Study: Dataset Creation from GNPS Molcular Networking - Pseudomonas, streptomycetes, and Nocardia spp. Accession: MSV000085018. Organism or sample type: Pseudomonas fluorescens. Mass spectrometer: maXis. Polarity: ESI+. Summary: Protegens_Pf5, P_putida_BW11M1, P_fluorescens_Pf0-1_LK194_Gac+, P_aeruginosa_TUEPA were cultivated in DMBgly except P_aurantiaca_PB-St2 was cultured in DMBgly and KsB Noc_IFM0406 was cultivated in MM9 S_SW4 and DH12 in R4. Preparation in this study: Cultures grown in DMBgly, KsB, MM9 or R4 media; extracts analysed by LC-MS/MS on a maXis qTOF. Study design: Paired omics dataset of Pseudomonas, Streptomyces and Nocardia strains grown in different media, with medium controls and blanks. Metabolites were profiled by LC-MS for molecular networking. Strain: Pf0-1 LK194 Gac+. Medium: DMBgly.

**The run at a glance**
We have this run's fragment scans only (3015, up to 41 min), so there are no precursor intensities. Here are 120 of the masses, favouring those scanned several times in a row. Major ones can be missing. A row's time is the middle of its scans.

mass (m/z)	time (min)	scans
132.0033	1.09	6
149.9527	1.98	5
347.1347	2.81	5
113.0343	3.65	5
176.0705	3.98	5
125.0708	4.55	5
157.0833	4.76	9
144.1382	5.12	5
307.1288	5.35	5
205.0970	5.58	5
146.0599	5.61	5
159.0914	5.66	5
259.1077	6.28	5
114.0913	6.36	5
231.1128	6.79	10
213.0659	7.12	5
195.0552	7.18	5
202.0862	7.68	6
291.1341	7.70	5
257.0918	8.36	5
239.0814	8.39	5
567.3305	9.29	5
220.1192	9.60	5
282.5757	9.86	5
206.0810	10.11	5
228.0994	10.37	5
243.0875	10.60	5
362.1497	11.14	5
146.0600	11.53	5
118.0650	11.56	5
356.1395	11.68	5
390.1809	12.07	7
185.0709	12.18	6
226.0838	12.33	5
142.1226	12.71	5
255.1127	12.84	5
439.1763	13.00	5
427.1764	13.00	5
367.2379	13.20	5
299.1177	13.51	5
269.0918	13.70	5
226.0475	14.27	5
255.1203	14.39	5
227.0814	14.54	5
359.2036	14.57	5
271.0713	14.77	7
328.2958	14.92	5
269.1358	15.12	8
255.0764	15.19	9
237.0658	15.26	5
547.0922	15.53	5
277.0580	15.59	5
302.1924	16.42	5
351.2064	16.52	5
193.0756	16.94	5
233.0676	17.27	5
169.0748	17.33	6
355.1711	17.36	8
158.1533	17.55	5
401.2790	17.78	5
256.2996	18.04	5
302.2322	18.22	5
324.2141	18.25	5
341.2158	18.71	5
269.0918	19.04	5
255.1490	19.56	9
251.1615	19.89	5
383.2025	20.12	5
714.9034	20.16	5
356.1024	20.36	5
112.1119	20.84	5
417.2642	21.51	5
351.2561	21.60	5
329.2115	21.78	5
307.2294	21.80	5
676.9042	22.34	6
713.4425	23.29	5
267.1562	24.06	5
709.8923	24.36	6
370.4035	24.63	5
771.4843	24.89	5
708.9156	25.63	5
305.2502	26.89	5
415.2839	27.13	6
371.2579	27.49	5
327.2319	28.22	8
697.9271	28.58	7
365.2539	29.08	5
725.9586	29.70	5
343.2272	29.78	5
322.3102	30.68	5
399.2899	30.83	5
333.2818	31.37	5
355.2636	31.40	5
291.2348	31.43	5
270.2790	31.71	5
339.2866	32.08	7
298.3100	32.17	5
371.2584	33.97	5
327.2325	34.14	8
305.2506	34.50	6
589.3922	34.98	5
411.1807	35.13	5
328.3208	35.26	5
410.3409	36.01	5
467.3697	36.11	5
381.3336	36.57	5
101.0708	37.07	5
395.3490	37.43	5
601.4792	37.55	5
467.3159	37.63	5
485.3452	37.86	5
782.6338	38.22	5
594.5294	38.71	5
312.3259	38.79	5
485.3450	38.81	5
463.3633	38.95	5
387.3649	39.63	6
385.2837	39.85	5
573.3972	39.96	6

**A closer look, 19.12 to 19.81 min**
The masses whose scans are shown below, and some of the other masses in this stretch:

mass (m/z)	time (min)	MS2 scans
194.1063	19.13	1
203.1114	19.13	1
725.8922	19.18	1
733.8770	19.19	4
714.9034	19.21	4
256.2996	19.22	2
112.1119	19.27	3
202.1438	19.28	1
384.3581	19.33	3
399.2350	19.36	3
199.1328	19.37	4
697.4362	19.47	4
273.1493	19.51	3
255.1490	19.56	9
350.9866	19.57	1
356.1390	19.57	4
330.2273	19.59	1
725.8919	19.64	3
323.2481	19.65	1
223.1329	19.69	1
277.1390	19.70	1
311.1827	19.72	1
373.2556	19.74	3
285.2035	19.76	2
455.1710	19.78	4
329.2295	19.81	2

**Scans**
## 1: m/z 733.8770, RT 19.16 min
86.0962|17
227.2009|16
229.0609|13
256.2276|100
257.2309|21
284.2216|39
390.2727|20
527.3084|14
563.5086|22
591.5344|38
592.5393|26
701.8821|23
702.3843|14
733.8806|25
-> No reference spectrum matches. No confident formula. Small ions: 86.0962 C5H12N+. Possible markers: 86.0962 (leucine or isoleucine immonium).

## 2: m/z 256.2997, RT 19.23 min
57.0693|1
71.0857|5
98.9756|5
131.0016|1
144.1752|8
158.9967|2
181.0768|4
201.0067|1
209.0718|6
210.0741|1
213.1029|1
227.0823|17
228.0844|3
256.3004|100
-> Tentative composition C17H38N+.

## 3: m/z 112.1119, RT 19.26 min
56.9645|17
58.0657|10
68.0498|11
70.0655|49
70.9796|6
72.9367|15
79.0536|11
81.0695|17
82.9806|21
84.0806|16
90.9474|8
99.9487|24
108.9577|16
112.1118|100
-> C7H14N+; most likely C7H13N as [M+H]+. No structure assigned.

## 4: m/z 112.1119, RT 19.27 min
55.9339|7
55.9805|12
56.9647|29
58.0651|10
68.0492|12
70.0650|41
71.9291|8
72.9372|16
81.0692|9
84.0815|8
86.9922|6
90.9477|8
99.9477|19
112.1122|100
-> C7H14N+; most likely C7H13N as [M+H]+. No structure assigned.

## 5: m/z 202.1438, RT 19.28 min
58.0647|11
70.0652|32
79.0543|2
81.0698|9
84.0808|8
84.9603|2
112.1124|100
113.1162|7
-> C10H20NO3+; most likely C10H19NO3 as [M+H]+. No structure assigned. Class: Piperidines.
Peak assignments: 58.0647 C3H8N+ | 70.0652 C4H8N+ | 81.0698 C6H9+ | 84.0808 C5H10N+ | 112.1124 C7H14N+

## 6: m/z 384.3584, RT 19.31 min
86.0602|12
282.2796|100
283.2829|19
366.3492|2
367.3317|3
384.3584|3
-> C22H46N3O2+; most likely C22H45N3O2 as [M+H]+. No structure assigned.
Peak assignments: 86.0602 C4H8NO+ | 282.2796 C18H36NO+ | 384.3584 C22H46N3O2+ precursor
Possible structures for C22H45N3O2 [M+H]+ (probability): CCCCCCCCCCCCCCCC(=O)NCCNCCNC(C)=O (in silico): 0.23 | not listed: 0.77

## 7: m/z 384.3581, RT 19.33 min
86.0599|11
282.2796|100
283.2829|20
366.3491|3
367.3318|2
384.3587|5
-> C22H46N3O2+; most likely C22H45N3O2 as [M+H]+. No structure assigned.
Peak assignments: 86.0599 C4H8NO+ | 282.2796 C18H36NO+ | 384.3587 C22H46N3O2+ precursor
Possible structures for C22H45N3O2 [M+H]+ (probability): CCCCCCCCCCCCCCCC(=O)NCCNCCNC(C)=O (in silico): 0.23 | not listed: 0.77

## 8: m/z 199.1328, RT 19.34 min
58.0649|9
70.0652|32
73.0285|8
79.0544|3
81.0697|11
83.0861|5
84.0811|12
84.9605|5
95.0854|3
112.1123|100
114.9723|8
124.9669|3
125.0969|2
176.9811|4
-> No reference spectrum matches. No confident formula. Small ions: 81.0697 C6H9+, 73.0285 C3H5O2+.

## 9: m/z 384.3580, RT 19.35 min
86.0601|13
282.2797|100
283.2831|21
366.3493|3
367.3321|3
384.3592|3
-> C22H46N3O2+; most likely C22H45N3O2 as [M+H]+. No structure assigned.
Peak assignments: 86.0601 C4H8NO+ | 282.2797 C18H36NO+ | 384.3592 C22H46N3O2+ precursor
Possible structures for C22H45N3O2 [M+H]+ (probability): CCCCCCCCCCCCCCCC(=O)NCCNCCNC(C)=O (in silico): 0.23 | not listed: 0.77

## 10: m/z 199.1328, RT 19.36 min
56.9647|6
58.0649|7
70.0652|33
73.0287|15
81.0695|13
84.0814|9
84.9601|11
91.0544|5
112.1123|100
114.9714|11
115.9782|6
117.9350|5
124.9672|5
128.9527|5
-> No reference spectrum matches. No confident formula. Small ions: 81.0695 C6H9+, 73.0287 C3H5O2+.

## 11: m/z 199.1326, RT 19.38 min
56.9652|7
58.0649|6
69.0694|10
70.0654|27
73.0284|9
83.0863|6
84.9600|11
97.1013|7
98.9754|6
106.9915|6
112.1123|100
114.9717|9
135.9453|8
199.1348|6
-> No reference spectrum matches. No confident formula. Small ions: 97.1013 C7H13+, 83.0863 C6H11+, 73.0284 C3H5O2+, 69.0694 C5H9+.

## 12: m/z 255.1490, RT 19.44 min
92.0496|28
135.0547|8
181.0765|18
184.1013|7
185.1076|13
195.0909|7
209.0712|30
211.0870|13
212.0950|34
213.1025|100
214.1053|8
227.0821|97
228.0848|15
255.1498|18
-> C16H19N2O+; most likely C16H18N2O as [M+H]+. No structure assigned.
Peak assignments: 92.0496 C6H6N+ | 135.0547 C7H7N2O+ | 181.0765 C12H9N2+ | 185.1076 C12H13N2+ | 211.0870 C13H11N2O+ | 212.0950 C13H12N2O+• | 213.1025 C13H13N2O+ | 255.1498 C16H19N2O+ precursor
Possible structures for C16H18N2O [M+H]+ (probability): N-[4-(N-propan-2-ylanilino)phenyl]formamide, CC(C)N(c1ccccc1)c1ccc(NC=O)cc1: 0.10 | not listed: 0.90

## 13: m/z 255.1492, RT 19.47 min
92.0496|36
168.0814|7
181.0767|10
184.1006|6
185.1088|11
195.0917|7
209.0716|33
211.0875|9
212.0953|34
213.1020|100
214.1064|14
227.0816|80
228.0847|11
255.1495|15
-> C16H19N2O+; most likely C16H18N2O as [M+H]+. No structure assigned.
Peak assignments: 92.0496 C6H6N+ | 168.0814 C12H10N+ | 181.0767 C12H9N2+ | 195.0917 C13H11N2+ | 211.0875 C13H11N2O+ | 212.0953 C13H12N2O+• | 213.1020 C13H13N2O+ | 255.1495 C16H19N2O+ precursor
Possible structures for C16H18N2O [M+H]+ (probability): N-[4-(N-propan-2-ylanilino)phenyl]formamide, CC(C)N(c1ccccc1)c1ccc(NC=O)cc1: 0.10 | not listed: 0.90

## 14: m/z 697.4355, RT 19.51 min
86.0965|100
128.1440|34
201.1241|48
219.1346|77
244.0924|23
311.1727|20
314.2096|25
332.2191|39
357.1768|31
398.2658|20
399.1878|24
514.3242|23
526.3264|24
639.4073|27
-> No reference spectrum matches. No confident formula. Small ions: 128.1440 C8H18N+, 86.0965 C5H12N+. Possible markers: 86.0965 (leucine or isoleucine immonium).

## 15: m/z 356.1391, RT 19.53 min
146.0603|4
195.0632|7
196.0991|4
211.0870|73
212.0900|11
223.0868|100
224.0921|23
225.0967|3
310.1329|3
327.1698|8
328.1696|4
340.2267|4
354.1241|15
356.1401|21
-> C22H18N3O2+; most likely C22H17N3O2 as [M+H]+. No structure assigned.
Peak assignments: 211.0870 C13H11N2O+ | 223.0868 C14H11N2O+ | 356.1401 C22H18N3O2+ precursor

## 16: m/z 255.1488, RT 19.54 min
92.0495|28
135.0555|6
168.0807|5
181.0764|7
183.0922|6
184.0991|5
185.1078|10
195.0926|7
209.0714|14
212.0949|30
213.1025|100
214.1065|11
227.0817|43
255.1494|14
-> C16H19N2O+; most likely C16H18N2O as [M+H]+. No structure assigned.
Peak assignments: 92.0495 C6H6N+ | 135.0555 C7H7N2O+ | 168.0807 C12H10N+ | 181.0764 C12H9N2+ | 183.0922 C12H11N2+ | 185.1078 C12H13N2+ | 195.0926 C13H11N2+ | 212.0949 C13H12N2O+• | 213.1025 C13H13N2O+ | 255.1494 C16H19N2O+ precursor
Possible structures for C16H18N2O [M+H]+ (probability): N-[4-(N-propan-2-ylanilino)phenyl]formamide, CC(C)N(c1ccccc1)c1ccc(NC=O)cc1: 0.10 | not listed: 0.90

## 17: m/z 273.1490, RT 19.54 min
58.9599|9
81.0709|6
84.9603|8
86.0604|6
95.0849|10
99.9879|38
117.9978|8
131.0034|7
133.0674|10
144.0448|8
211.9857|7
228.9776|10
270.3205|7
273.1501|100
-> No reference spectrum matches. No confident formula. Small ions: 95.0849 C7H11+, 86.0604 C4H8NO+.

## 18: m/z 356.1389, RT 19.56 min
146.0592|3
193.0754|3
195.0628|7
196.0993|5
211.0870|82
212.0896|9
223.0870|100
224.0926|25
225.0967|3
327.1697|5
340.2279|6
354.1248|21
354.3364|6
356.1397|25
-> C22H18N3O2+; most likely C22H17N3O2 as [M+H]+. No structure assigned.
Peak assignments: 211.0870 C13H11N2O+ | 223.0870 C14H11N2O+ | 356.1397 C22H18N3O2+ precursor

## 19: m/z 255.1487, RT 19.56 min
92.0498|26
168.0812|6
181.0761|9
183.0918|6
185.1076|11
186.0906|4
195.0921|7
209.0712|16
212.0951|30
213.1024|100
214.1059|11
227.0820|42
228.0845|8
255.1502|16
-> C16H19N2O+; most likely C16H18N2O as [M+H]+. No structure assigned.
Peak assignments: 92.0498 C6H6N+ | 168.0812 C12H10N+ | 181.0761 C12H9N2+ | 183.0918 C12H11N2+ | 185.1076 C12H13N2+ | 195.0921 C13H11N2+ | 212.0951 C13H12N2O+• | 213.1024 C13H13N2O+ | 255.1502 C16H19N2O+ precursor
Possible structures for C16H18N2O [M+H]+ (probability): N-[4-(N-propan-2-ylanilino)phenyl]formamide, CC(C)N(c1ccccc1)c1ccc(NC=O)cc1: 0.19 | CC(C)N(C=O)c1ccc(Nc2ccccc2)cc1 (in silico): 0.11 | not listed: 0.70

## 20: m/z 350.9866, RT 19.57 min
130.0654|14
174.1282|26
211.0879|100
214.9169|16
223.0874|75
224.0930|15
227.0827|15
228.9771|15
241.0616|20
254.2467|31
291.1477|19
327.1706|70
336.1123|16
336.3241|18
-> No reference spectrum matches. No confident formula. Small ions: 130.0654 C9H8N+.

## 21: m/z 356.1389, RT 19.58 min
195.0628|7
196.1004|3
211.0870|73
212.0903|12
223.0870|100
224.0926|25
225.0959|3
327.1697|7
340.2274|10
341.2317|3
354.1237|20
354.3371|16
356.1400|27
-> C22H18N3O2+; most likely C22H17N3O2 as [M+H]+. No structure assigned.
Peak assignments: 211.0870 C13H11N2O+ | 223.0870 C14H11N2O+ | 356.1400 C22H18N3O2+ precursor

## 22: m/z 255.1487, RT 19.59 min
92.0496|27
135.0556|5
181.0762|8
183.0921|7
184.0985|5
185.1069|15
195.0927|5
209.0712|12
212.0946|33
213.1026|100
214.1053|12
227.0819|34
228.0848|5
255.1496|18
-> C16H19N2O+; most likely C16H18N2O as [M+H]+. No structure assigned.
Peak assignments: 92.0496 C6H6N+ | 135.0556 C7H7N2O+ | 181.0762 C12H9N2+ | 183.0921 C12H11N2+ | 185.1069 C12H13N2+ | 195.0927 C13H11N2+ | 212.0946 C13H12N2O+• | 213.1026 C13H13N2O+ | 255.1496 C16H19N2O+ precursor
Possible structures for C16H18N2O [M+H]+ (probability): N-[4-(N-propan-2-ylanilino)phenyl]formamide, CC(C)N(c1ccccc1)c1ccc(NC=O)cc1: 0.19 | CC(C)N(C=O)c1ccc(Nc2ccccc2)cc1 (in silico): 0.11 | not listed: 0.70

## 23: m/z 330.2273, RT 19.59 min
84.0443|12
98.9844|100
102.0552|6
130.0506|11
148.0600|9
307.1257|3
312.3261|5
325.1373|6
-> Tentative composition C17H32NO5+. Much of the strong signal is not assigned to this ion.

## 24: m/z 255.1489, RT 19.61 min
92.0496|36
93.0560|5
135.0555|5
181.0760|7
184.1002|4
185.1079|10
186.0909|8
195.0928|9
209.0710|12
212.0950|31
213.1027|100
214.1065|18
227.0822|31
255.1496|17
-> C16H19N2O+; most likely C16H18N2O as [M+H]+. No structure assigned.
Peak assignments: 92.0496 C6H6N+ | 135.0555 C7H7N2O+ | 181.0760 C12H9N2+ | 185.1079 C12H13N2+ | 186.0909 C12H12NO+ | 195.0928 C13H11N2+ | 212.0950 C13H12N2O+• | 213.1027 C13H13N2O+ | 255.1496 C16H19N2O+ precursor
Possible structures for C16H18N2O [M+H]+ (probability): N-[4-(N-propan-2-ylanilino)phenyl]formamide, CC(C)N(c1ccccc1)c1ccc(NC=O)cc1: 0.10 | not listed: 0.90

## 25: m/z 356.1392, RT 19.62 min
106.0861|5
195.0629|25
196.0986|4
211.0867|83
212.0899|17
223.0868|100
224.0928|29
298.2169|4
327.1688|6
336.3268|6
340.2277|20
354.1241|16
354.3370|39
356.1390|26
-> C22H18N3O2+; most likely C22H17N3O2 as [M+H]+. No structure assigned.
Peak assignments: 211.0867 C13H11N2O+ | 223.0868 C14H11N2O+ | 356.1390 C22H18N3O2+ precursor

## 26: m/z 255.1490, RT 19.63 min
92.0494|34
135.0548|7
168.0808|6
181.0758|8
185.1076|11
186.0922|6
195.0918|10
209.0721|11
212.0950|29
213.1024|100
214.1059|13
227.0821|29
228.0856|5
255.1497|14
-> The ion is C16H19N2O+.
Peak assignments: 92.0494 C6H6N+ | 135.0548 C7H7N2O+ | 168.0808 C12H10N+ | 181.0758 C12H9N2+ | 185.1076 C12H13N2+ | 186.0922 C12H12NO+ | 195.0918 C13H11N2+ | 212.0950 C13H12N2O+• | 213.1024 C13H13N2O+ | 255.1497 C16H19N2O+ precursor

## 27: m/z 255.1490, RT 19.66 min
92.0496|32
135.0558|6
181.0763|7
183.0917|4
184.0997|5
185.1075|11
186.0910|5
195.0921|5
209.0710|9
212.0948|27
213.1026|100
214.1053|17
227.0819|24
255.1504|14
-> The ion is C16H19N2O+.
Peak assignments: 92.0496 C6H6N+ | 135.0558 C7H7N2O+ | 181.0763 C12H9N2+ | 183.0917 C12H11N2+ | 185.1075 C12H13N2+ | 186.0910 C12H12NO+ | 195.0921 C13H11N2+ | 212.0948 C13H12N2O+• | 213.1026 C13H13N2O+ | 255.1504 C16H19N2O+ precursor

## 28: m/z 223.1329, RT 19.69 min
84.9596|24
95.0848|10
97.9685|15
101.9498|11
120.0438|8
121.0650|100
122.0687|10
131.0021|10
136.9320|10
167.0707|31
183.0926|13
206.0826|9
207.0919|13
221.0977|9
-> C13H19O3+; most likely C13H18O3 as [M+H]+. No structure assigned.
Peak assignments: 95.0848 C7H11+ | 121.0650 C8H9O+ | 167.0707 C9H11O3+
Possible structures for C13H18O3 [M+H]+ (probability): butyl 2-(4-methoxyphenyl)acetate, CCCCOC(=O)Cc1ccc(OC)cc1: 0.08 | 2-methylpropyl 2-(4-methoxyphenyl)acetate, COc1ccc(CC(=O)OCC(C)C)cc1: 0.04 | not listed: 0.88

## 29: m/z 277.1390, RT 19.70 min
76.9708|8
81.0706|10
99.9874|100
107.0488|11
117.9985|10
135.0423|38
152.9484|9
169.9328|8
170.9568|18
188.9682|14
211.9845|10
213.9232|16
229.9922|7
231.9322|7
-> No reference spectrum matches. No confident formula. Small ions: 81.0706 C6H9+.

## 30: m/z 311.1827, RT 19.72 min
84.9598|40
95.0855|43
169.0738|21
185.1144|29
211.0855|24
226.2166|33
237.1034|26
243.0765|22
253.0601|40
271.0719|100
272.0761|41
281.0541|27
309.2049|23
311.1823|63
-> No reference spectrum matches. No confident formula. Small ions: 95.0855 C7H11+.

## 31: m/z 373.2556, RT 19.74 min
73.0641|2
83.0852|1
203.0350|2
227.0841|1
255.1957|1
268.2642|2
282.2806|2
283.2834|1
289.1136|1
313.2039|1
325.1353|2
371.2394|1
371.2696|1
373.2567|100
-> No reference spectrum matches. No confident formula. Small ions: 83.0852 C6H11+.

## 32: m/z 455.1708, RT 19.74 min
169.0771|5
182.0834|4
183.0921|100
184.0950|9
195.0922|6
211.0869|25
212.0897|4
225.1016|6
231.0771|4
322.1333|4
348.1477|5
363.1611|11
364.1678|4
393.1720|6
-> C26H23N4O4+; most likely C26H22N4O4 as [M+H]+. No structure assigned.
Peak assignments: 169.0771 C11H9N2+ | 183.0921 C12H11N2+ | 195.0922 C13H11N2+ | 211.0869 C13H11N2O+ | 225.1016 C14H13N2O+ | 231.0771 C12H11N2O3+ | 322.1333 C22H16N3+ | 393.1720 C25H21N4O+

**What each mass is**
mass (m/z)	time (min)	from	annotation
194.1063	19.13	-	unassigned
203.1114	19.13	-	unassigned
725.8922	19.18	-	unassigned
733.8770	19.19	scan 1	unassigned
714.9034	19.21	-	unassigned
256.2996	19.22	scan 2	tentatively C17H38N+
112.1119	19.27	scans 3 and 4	probably C7H13N [M+H]+
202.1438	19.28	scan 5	probably C10H19NO3 [M+H]+
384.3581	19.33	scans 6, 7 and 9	probably C22H45N3O2 [M+H]+
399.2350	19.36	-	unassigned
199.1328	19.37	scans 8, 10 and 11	unassigned
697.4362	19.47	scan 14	unassigned
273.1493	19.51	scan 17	unassigned
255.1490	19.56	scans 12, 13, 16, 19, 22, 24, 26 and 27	probably C16H18N2O [M+H]+
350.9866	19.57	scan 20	unassigned
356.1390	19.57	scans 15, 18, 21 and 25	probably C22H17N3O2 [M+H]+
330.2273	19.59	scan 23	tentatively C17H32NO5+ (the spectrum may be mixed)
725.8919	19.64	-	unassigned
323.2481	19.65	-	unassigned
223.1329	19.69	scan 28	probably C13H18O3 [M+H]+
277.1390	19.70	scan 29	unassigned
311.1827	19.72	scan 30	unassigned
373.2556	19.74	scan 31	unassigned
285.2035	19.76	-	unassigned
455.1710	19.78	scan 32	probably C26H22N4O4 [M+H]+
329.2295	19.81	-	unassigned